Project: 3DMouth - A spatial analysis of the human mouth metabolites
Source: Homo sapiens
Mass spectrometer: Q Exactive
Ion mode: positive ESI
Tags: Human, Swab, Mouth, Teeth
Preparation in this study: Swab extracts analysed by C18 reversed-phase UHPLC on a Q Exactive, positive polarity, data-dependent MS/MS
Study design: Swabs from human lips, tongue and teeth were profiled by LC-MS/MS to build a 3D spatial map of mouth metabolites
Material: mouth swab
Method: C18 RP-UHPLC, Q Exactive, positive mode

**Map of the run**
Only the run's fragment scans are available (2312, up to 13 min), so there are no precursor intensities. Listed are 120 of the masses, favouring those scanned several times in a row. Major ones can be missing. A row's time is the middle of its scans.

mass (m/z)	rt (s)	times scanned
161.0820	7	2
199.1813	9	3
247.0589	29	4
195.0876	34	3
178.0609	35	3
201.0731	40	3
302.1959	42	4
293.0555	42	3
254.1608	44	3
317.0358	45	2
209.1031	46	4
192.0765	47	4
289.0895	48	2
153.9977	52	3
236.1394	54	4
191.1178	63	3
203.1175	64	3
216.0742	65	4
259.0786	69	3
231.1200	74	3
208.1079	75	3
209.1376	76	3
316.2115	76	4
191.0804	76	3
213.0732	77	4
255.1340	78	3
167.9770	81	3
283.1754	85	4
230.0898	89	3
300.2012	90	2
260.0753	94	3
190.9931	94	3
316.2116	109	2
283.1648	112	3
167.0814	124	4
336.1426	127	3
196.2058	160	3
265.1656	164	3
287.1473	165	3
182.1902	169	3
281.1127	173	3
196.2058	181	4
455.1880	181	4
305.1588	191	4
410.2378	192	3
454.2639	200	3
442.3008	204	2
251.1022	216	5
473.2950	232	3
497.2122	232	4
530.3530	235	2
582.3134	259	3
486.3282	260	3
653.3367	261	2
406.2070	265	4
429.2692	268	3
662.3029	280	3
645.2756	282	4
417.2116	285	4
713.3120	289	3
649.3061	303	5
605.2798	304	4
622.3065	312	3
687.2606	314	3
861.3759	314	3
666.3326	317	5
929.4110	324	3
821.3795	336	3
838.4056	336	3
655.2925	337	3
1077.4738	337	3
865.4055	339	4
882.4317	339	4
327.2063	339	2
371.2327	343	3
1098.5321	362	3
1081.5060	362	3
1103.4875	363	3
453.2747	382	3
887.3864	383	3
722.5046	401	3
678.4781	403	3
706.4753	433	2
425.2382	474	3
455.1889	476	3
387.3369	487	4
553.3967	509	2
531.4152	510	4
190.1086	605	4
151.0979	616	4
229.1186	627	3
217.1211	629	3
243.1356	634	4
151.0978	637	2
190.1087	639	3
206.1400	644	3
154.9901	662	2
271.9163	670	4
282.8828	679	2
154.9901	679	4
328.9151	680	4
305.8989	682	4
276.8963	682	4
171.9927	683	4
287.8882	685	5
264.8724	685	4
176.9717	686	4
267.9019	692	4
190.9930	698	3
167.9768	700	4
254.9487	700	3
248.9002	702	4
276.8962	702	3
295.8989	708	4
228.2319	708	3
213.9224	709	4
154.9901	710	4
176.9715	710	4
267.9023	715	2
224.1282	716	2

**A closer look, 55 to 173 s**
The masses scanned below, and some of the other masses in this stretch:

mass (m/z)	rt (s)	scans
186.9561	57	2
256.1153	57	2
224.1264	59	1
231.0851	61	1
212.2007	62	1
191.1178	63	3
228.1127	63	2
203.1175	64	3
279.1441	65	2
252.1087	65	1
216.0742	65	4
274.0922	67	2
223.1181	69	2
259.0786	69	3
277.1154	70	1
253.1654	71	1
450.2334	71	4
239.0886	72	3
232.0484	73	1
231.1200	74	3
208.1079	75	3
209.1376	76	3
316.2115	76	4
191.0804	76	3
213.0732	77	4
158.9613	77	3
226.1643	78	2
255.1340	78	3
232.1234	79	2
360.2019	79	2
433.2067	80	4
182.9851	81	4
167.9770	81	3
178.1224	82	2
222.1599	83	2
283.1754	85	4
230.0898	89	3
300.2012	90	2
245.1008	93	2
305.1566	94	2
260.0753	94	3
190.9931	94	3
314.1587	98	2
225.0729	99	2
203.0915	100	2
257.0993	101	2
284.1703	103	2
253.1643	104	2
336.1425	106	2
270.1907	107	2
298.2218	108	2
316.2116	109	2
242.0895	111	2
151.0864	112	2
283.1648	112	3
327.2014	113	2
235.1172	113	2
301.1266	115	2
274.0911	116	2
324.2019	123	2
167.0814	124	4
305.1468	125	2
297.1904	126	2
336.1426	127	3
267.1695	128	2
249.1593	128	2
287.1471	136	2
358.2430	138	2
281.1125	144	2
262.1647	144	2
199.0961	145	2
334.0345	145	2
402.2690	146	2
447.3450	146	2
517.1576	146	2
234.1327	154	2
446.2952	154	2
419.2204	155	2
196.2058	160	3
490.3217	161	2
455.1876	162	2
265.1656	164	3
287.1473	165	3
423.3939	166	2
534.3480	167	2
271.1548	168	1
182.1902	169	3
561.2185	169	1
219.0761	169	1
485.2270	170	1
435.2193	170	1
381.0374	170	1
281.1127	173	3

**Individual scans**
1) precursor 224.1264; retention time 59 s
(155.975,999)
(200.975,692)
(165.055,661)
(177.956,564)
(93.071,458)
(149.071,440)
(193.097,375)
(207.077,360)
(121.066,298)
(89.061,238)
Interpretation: Neutral losses: C3H9N to 165.055. Fragments with one fitting formula: 89.061 C4H9O2+. Commonly read as 89.061 (polyethylene glycol unit), though other structures fit.

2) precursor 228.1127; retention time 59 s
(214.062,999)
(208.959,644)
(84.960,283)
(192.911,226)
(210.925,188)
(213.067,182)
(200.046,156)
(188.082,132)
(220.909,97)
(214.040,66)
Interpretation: Best ion formula, uncertain: C11H15N3NaO+. Another ion of the same compound would help confirm this. Much of the strong signal is not assigned to this ion.

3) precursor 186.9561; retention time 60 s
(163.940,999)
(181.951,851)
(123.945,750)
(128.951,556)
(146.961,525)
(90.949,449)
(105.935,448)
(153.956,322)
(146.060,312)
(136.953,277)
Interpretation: Likely inorganic or metal-containing ion. Estimated probability 0.80.

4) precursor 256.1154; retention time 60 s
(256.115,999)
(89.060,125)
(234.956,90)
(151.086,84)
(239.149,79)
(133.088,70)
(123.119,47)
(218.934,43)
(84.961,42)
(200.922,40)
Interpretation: Composition C10H19NNaO5+; not identified further. This scan alone may not settle the call.

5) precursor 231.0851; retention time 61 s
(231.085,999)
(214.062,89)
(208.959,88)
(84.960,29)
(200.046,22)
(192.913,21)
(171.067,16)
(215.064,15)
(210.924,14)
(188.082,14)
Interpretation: Best ion formula, uncertain: C9H12N4NaO2+. This scan alone may not settle the call.

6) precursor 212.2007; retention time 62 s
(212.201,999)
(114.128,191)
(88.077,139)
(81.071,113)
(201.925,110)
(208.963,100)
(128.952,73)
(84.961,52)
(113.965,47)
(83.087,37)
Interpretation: Likely formula C13H25NO ([M+H]+, ion C13H26NO+).

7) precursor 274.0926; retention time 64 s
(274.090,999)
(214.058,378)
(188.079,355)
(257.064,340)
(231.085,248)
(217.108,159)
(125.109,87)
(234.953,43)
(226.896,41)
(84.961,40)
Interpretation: Best ion formula, uncertain: C10H13N5NaO3+. Another ion of the same compound would help confirm this. Estimated probability 0.69.
Peak formulas, by exact mass: 125.109: C7H13N2+; 214.058: C9H9N3NaO2+ (loss of CH4N2O); 231.085: C9H12N4NaO2+ (loss of HNCO); 257.064: C10H10N4NaO3+ (loss of NH3); 274.090: C10H13N5NaO3+ (precursor)

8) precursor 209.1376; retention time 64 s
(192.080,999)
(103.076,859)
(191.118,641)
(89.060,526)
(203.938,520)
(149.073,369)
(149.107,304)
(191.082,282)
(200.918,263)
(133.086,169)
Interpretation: Composition C9H21O5+; not identified further. This scan alone may not settle the call. Much of the strong signal is not assigned to this ion.

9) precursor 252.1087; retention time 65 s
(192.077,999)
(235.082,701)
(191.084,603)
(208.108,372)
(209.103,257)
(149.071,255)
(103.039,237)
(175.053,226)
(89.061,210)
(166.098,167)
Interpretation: Likely formula C10H13N5O3 ([M+H]+, ion C10H14N5O3+). Estimated probability 0.87.
Peak formulas, by exact mass: 89.061: C4H9O2+; 103.039: C4H7O3+; 149.071: C8H9N2O+; 166.098: C8H12N3O+ (loss of C2H2N2O2); 192.077: C9H10N3O2+ (loss of CH4N2O); 209.103: C9H13N4O2+ (loss of HNCO); 235.082: C10H11N4O3+ (loss of NH3)

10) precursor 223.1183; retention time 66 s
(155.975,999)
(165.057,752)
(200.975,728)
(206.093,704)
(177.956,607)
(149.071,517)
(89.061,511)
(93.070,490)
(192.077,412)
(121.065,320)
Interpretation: Composition C9H19O6+; not identified further. This scan alone may not settle the call. Much of the strong signal is not assigned to this ion.

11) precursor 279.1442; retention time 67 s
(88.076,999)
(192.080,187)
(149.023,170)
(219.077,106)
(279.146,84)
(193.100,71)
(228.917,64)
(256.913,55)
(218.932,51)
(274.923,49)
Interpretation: Likely formula C13H18N4O3 ([M+H]+, ion C13H19N4O3+). Estimated probability 0.89.
Peak formulas, by exact mass: 88.076: C4H10NO+; 149.023: C8H5O3+; 219.077: C11H11N2O3+ (loss of C2H8N2); 279.146: C13H19N4O3+ (precursor)

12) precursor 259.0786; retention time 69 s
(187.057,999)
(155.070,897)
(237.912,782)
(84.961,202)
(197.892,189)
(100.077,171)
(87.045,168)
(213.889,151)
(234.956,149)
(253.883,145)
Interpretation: Fragments with one fitting formula: 87.045 C4H7O2+.

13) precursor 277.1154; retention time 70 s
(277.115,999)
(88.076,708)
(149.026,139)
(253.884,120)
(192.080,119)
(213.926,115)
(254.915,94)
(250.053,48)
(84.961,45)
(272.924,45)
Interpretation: Tentatively Cc1ccc(NC(=O)OCCOCCO)cc1N or a related isomer (C12H18N2O4, [M+Na]+). Another ion of the same compound would help confirm this. Estimated probability 0.50.
Peak formulas, by exact mass: 88.076: C4H10NO+; 277.115: C12H18N2NaO4+ (precursor)

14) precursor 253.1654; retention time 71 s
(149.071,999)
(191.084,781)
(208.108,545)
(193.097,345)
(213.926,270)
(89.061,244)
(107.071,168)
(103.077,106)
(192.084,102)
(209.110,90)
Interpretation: Composition C11H25O6+; not identified further. This scan alone may not settle the call. Much of the strong signal is not assigned to this ion.

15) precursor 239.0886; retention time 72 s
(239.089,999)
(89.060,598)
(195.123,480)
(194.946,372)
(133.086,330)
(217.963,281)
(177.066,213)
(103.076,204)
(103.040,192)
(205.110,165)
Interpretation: Best ion formula, uncertain: C10H16NaO5+. Another ion of the same compound would help confirm this.

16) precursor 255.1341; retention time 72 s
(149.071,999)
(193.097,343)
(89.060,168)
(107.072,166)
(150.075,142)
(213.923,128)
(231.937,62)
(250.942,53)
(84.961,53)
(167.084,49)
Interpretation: Tentatively Cc1ccc(NC(=O)OCCOCCO)cc1N or a related isomer (C12H18N2O4, [M+H]+). Estimated probability 0.51.
Structure candidates for C12H18N2O4 [M+H]+, most likely first: Cc1ccc(NC(=O)OCCOCCO)cc1N (0.39); Cc1ccc(N)cc1NC(=O)OCCOCCO (0.21); Cc1c(N)cccc1NC(=O)OCCOCCO (0.15); something else (0.25)
Peak formulas, by exact mass: 89.060: C4H9O2+; 107.072: C4H11O3+; 149.071: C8H9N2O+; 193.097: C10H13N2O2+ (loss of C2H6O2)

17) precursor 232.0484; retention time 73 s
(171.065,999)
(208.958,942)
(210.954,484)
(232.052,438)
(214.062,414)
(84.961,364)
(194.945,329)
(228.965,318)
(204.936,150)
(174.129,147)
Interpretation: Best ion formula, uncertain: C9H11KN3O2+. Another ion of the same compound would help confirm this.

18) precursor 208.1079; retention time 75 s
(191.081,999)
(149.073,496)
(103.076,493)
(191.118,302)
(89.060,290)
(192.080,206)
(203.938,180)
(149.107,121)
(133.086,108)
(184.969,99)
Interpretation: Best ion formula, uncertain: C10H14N3O2+. Estimated probability 0.89.
Peak formulas, by exact mass: 103.076: C5H11O2+; 149.107: C9H13N2+ (loss of CHNO2); 191.081: C10H11N2O2+ (loss of NH3)

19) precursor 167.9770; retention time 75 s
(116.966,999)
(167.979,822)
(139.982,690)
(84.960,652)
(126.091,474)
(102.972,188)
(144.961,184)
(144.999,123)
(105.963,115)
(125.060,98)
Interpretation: Likely inorganic or metal-containing ion. Estimated probability 0.80.

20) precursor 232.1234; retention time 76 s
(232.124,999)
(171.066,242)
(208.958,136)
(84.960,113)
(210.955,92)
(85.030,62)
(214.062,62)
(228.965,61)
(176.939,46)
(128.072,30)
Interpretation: Best ion formula, uncertain: C9H20NaO5+. The selected precursor is its M+1 isotope peak.

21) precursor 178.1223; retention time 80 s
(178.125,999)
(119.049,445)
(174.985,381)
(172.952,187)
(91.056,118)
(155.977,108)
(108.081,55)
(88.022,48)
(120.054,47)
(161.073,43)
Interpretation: Neutral losses: C3H9N to 119.049. Fragments with one fitting formula: 108.081 C7H10N+, 91.056 C7H7+. Commonly read as 91.056 (benzyl or tropylium), though other structures fit.

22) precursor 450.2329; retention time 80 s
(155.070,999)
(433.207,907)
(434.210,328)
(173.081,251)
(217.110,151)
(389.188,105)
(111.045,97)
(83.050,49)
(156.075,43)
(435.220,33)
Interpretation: Likely 1,4,7,14,17,20-hexaoxacyclohexacosane-8,13,21,26-tetrone, O=C1CCCCC(=O)OCCOCCOC(=O)CCCCC(=O)OCCOCCO1 (C20H32O10, [M+NH4]+). Estimated probability 0.72.
Structure candidates for C20H32O10 [M+NH4]+, most likely first: 1,4,7,14,17,20-hexaoxacyclohexacosane-8,13,21,26-tetrone, O=C1CCCCC(=O)OCCOCCOC(=O)CCCCC(=O)OCCOCCO1 (0.72); something else (0.28)
Peak formulas, by exact mass: 83.050: C5H7O+; 111.045: C6H7O2+; 173.081: C8H13O4+; 433.207: C20H33O10+ (loss of NH3)

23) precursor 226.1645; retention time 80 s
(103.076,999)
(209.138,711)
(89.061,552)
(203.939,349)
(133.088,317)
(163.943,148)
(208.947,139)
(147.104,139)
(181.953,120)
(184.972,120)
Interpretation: Likely COCCOCCOCCOCCO (C9H20O5, [M+NH4]+). Estimated probability 0.80. Class: Organooxygen compounds.
Structure candidates for C9H20O5 [M+NH4]+, most likely first: COCCOCCOCCOCCO (0.80); something else (0.20)
Peak formulas, by exact mass: 89.061: C4H9O2+; 103.076: C5H11O2+ (*CCOCCOC); 209.138: C9H21O5+ (loss of NH3)

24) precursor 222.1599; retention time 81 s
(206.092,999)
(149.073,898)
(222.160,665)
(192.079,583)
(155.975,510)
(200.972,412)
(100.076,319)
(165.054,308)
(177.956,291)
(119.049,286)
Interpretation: Likely formula C12H19N3O ([M+H]+, ion C12H20N3O+). Much of the strong signal is not assigned to this ion.

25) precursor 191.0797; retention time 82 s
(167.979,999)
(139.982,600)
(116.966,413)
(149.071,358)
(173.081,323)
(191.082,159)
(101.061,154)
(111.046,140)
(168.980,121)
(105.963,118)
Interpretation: Likely inorganic or metal-containing ion. This scan alone may not settle the call. Estimated probability 0.75.

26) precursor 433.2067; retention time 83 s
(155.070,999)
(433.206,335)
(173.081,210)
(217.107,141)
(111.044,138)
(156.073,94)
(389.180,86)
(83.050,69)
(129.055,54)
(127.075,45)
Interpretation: Tentatively 1,4,7,14,17,20-hexaoxacyclohexacosane-8,13,21,26-tetrone, O=C1CCCCC(=O)OCCOCCOC(=O)CCCCC(=O)OCCOCCO1 (C20H32O10, [M+H]+). Estimated probability 0.67.
Structure candidates for C20H32O10 [M+H]+, most likely first: 1,4,7,14,17,20-hexaoxacyclohexacosane-8,13,21,26-tetrone, O=C1CCCCC(=O)OCCOCCOC(=O)CCCCC(=O)OCCOCCO1 (0.67); something else (0.33)
Peak formulas, by exact mass: 83.050: C5H7O+; 111.044: C6H7O2+; 127.075: C7H11O2+; 129.055: C6H9O3+; 173.081: C8H13O4+; 217.107: C10H17O5+; 389.180: C18H29O9+ (loss of C2H4O); 433.206: C20H33O10+ (precursor)

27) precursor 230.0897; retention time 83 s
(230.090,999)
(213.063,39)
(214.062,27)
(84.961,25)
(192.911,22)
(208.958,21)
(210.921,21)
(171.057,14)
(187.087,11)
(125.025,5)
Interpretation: Composition C10H13N3NaO2+; not identified further. Another ion of the same compound would help confirm this.

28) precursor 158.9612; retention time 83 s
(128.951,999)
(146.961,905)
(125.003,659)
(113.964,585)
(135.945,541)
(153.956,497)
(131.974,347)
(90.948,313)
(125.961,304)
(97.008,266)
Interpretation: Likely inorganic or metal-containing ion. Estimated probability 0.80.

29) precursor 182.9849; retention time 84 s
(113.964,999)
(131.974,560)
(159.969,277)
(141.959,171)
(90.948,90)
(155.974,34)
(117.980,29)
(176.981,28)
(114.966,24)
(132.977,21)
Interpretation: Likely inorganic or metal-containing ion. Estimated probability 0.80.

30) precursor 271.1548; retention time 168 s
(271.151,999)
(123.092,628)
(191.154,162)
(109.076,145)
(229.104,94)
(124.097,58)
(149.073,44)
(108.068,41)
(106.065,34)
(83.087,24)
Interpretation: Formula candidates: C15H19N4O+ 0.68. If right, neutral C15H18N4O, [M+H]+. Under C15H19N4O+: assigned product ions: 123.092 C7H11N2+, 109.076 C6H9N2+, 106.065 C7H8N+.

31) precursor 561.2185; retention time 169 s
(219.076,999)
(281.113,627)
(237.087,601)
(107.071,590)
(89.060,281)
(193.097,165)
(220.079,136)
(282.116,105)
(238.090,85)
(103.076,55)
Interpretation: Possibly a dimer of the ion at 281.113. Fragments with one fitting formula: 107.071 C4H11O3+, 89.060 C4H9O2+. Commonly read as 89.060 (polyethylene glycol unit), though other structures fit.

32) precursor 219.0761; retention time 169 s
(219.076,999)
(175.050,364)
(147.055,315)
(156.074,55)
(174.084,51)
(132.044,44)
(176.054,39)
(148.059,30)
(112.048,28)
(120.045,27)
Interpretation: Likely formula C11H10N2O3 ([M+H]+, ion C11H11N2O3+). Estimated probability 0.72.
Peak formulas, by exact mass: 120.045: C7H6NO+ (loss of C4H5NO2); 132.044: C8H6NO+ (loss of C3H5NO2); 147.055: C8H7N2O+ (loss of C3H4O2); 175.050: C9H7N2O2+ (loss of C2H4O); 219.076: C11H11N2O3+ (precursor)

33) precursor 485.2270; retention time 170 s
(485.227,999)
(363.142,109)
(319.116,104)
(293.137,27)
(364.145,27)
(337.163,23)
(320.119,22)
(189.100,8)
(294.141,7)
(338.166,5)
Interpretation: Likely formula C25H30N6O3 ([M+Na]+, ion C25H30N6NaO3+). Estimated probability 0.79.
Peak formulas, by exact mass: 319.116: C16H16N4NaO2+; 337.163: C17H22N4NaO2+; 363.142: C18H20N4NaO3+; 485.227: C25H30N6NaO3+ (precursor)

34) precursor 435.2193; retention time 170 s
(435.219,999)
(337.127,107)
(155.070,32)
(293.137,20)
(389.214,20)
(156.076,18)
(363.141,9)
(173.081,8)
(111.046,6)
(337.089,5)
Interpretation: Likely formula C18H36O10 ([M+Na]+, ion C18H36NaO10+). Another ion of the same compound would help confirm this. Estimated probability 0.85.
Peak formulas, by exact mass: 111.046: C6H7O2+; 173.081: C8H13O4+; 293.137: C16H21O5+; 389.214: C17H34NaO8+ (loss of CH2O2); 435.219: C18H36NaO10+ (precursor)

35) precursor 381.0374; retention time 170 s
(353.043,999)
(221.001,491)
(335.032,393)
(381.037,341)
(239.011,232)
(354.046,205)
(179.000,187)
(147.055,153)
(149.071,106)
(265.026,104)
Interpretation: Likely metal adduct ion. Estimated probability 0.66.

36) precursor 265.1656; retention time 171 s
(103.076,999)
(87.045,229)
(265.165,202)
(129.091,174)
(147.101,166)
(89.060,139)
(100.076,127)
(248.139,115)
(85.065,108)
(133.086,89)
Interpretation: Best ion formula, uncertain: C13H21N4O2+. This scan alone may not settle the call. Estimated probability 0.74.
Peak formulas, by exact mass: 85.065: C5H9O+; 87.045: C4H7O2+; 100.076: C5H10NO+; 103.076: C5H11O2+; 129.091: C7H13O2+; 248.139: C13H18N3O2+ (loss of NH3); 265.165: C13H21N4O2+ (precursor)

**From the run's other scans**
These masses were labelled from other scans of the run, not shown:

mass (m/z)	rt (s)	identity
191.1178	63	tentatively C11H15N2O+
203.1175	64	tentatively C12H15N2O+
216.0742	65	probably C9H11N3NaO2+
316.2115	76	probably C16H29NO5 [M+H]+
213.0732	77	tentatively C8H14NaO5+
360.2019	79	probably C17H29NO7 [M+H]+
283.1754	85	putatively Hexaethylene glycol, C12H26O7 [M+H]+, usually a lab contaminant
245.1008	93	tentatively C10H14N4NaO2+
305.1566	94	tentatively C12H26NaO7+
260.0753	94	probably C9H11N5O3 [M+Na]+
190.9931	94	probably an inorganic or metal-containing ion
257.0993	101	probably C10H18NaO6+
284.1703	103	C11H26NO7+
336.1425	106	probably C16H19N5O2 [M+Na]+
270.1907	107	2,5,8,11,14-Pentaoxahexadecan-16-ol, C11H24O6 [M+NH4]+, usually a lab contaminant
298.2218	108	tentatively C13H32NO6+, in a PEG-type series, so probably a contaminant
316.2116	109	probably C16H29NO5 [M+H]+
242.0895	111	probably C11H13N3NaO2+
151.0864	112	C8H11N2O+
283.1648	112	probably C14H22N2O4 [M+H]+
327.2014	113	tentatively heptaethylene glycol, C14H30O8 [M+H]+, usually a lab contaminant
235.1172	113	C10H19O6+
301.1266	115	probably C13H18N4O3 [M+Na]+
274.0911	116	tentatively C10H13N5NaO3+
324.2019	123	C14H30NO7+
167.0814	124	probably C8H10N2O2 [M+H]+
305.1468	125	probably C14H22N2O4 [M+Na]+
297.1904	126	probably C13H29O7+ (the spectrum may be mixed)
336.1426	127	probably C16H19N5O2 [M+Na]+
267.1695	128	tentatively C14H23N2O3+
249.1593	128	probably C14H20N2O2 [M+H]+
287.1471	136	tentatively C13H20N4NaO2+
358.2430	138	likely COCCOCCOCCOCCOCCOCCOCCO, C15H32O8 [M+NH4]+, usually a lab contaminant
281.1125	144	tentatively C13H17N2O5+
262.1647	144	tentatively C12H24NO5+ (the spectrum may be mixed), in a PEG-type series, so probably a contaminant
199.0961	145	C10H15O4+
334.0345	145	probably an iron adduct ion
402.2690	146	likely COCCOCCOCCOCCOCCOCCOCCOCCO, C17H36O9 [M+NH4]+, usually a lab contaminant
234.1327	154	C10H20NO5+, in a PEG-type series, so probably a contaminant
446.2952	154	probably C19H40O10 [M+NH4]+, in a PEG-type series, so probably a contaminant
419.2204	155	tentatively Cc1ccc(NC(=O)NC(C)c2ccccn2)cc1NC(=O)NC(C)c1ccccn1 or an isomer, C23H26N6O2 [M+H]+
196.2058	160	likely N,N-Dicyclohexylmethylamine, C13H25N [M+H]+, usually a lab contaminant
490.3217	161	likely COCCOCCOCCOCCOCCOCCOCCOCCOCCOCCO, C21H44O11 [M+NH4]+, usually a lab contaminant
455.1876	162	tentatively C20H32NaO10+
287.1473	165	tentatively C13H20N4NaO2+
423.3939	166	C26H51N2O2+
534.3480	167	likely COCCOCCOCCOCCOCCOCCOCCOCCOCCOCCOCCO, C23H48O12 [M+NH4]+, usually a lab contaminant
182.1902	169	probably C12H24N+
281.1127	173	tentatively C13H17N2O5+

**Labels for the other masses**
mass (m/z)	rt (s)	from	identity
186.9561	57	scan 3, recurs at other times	probably an inorganic or metal-containing ion (perhaps background, or a peak's tail)
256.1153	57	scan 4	probably C10H19NNaO5+
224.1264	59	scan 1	unknown
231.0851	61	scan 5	tentatively C9H12N4NaO2+
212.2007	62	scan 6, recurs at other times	probably C13H25NO [M+H]+ (perhaps background, or a peak's tail)
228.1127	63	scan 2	tentatively C11H15N3NaO+ (the spectrum may be mixed)
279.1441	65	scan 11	probably C13H18N4O3 [M+H]+
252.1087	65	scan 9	probably C10H13N5O3 [M+H]+
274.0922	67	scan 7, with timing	probably [M+Na]+ of the molecule that gives 252.1087 (C10H13N5O3)
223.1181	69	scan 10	probably C9H19O6+ (the spectrum may be mixed)
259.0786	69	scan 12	unknown
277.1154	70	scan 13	tentatively Cc1ccc(NC(=O)OCCOCCO)cc1N or an isomer, C12H18N2O4 [M+Na]+
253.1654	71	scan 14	probably C11H25O6+ (the spectrum may be mixed)
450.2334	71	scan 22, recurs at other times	likely 1,4,7,14,17,20-hexaoxacyclohexacosane-8,13,21,26-tetrone, C20H32O10 [M+NH4]+, usually a lab contaminant (perhaps background, or a peak's tail)
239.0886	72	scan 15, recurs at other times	tentatively C10H16NaO5+ (perhaps background, or a peak's tail)
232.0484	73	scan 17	tentatively C9H11KN3O2+
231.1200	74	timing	probably [M+Na]+ of the molecule that gives 226.1643 (likely COCCOCCOCCOCCO), usually a lab contaminant
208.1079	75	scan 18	tentatively C10H14N3O2+
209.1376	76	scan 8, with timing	probably [M+H]+ of the molecule that gives 226.1643 (likely COCCOCCOCCOCCO), usually a lab contaminant
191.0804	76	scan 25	probably an inorganic or metal-containing ion
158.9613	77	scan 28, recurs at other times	probably an inorganic or metal-containing ion (perhaps background, or a peak's tail)
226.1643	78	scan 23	likely COCCOCCOCCOCCO, C9H20O5 [M+NH4]+, usually a lab contaminant
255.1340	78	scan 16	tentatively Cc1ccc(NC(=O)OCCOCCO)cc1N or an isomer, C12H18N2O4 [M+H]+
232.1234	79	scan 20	perhaps an isotope peak of C9H20NaO5+
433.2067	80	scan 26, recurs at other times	tentatively 1,4,7,14,17,20-hexaoxacyclohexacosane-8,13,21,26-tetrone, C20H32O10 [M+H]+, usually a lab contaminant (perhaps background, or a peak's tail)
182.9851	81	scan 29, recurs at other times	probably an inorganic or metal-containing ion (perhaps background, or a peak's tail)
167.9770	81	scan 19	probably an inorganic or metal-containing ion
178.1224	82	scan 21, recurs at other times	unknown (perhaps background, or a peak's tail)
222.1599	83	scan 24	probably C12H19N3O [M+H]+ (the spectrum may be mixed)
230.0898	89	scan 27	probably C10H13N3NaO2+
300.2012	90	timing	probably [M+NH4]+ of the molecule that gives 283.1754 (putatively Hexaethylene glycol), usually a lab contaminant
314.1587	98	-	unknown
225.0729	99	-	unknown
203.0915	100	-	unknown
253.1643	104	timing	probably [M+H]+ of the molecule that gives 270.1907 (2,5,8,11,14-Pentaoxahexadecan-16-ol), usually a lab contaminant
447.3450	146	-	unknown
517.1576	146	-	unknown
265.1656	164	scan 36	tentatively C13H21N4O2+
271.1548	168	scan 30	unknown
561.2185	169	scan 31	unknown
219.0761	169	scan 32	probably C11H10N2O3 [M+H]+
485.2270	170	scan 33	probably C25H30N6O3 [M+Na]+
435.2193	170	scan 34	probably C18H36O10 [M+Na]+
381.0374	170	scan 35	probably a metal adduct ion

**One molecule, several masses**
- At 65 s, 2 masses probably come from one molecule, C10H13N5O3: 252.1087 [M+H]+ and 274.0922 [M+Na]+.
- At 78 s, 3 masses probably come from one molecule, likely COCCOCCOCCOCCO (C9H20O5), usually a lab contaminant: 226.1643 [M+NH4]+, 209.1376 [M+H]+ and 231.1200 [M+Na]+.
- At 85 s, 2 masses probably come from one molecule, putatively Hexaethylene glycol (C12H26O7), usually a lab contaminant: 283.1754 [M+H]+ and 300.2012 [M+NH4]+.
- At 107 s, 2 masses probably come from one molecule, 2,5,8,11,14-Pentaoxahexadecan-16-ol (C11H24O6), usually a lab contaminant: 270.1907 [M+NH4]+ and 253.1643 [M+H]+.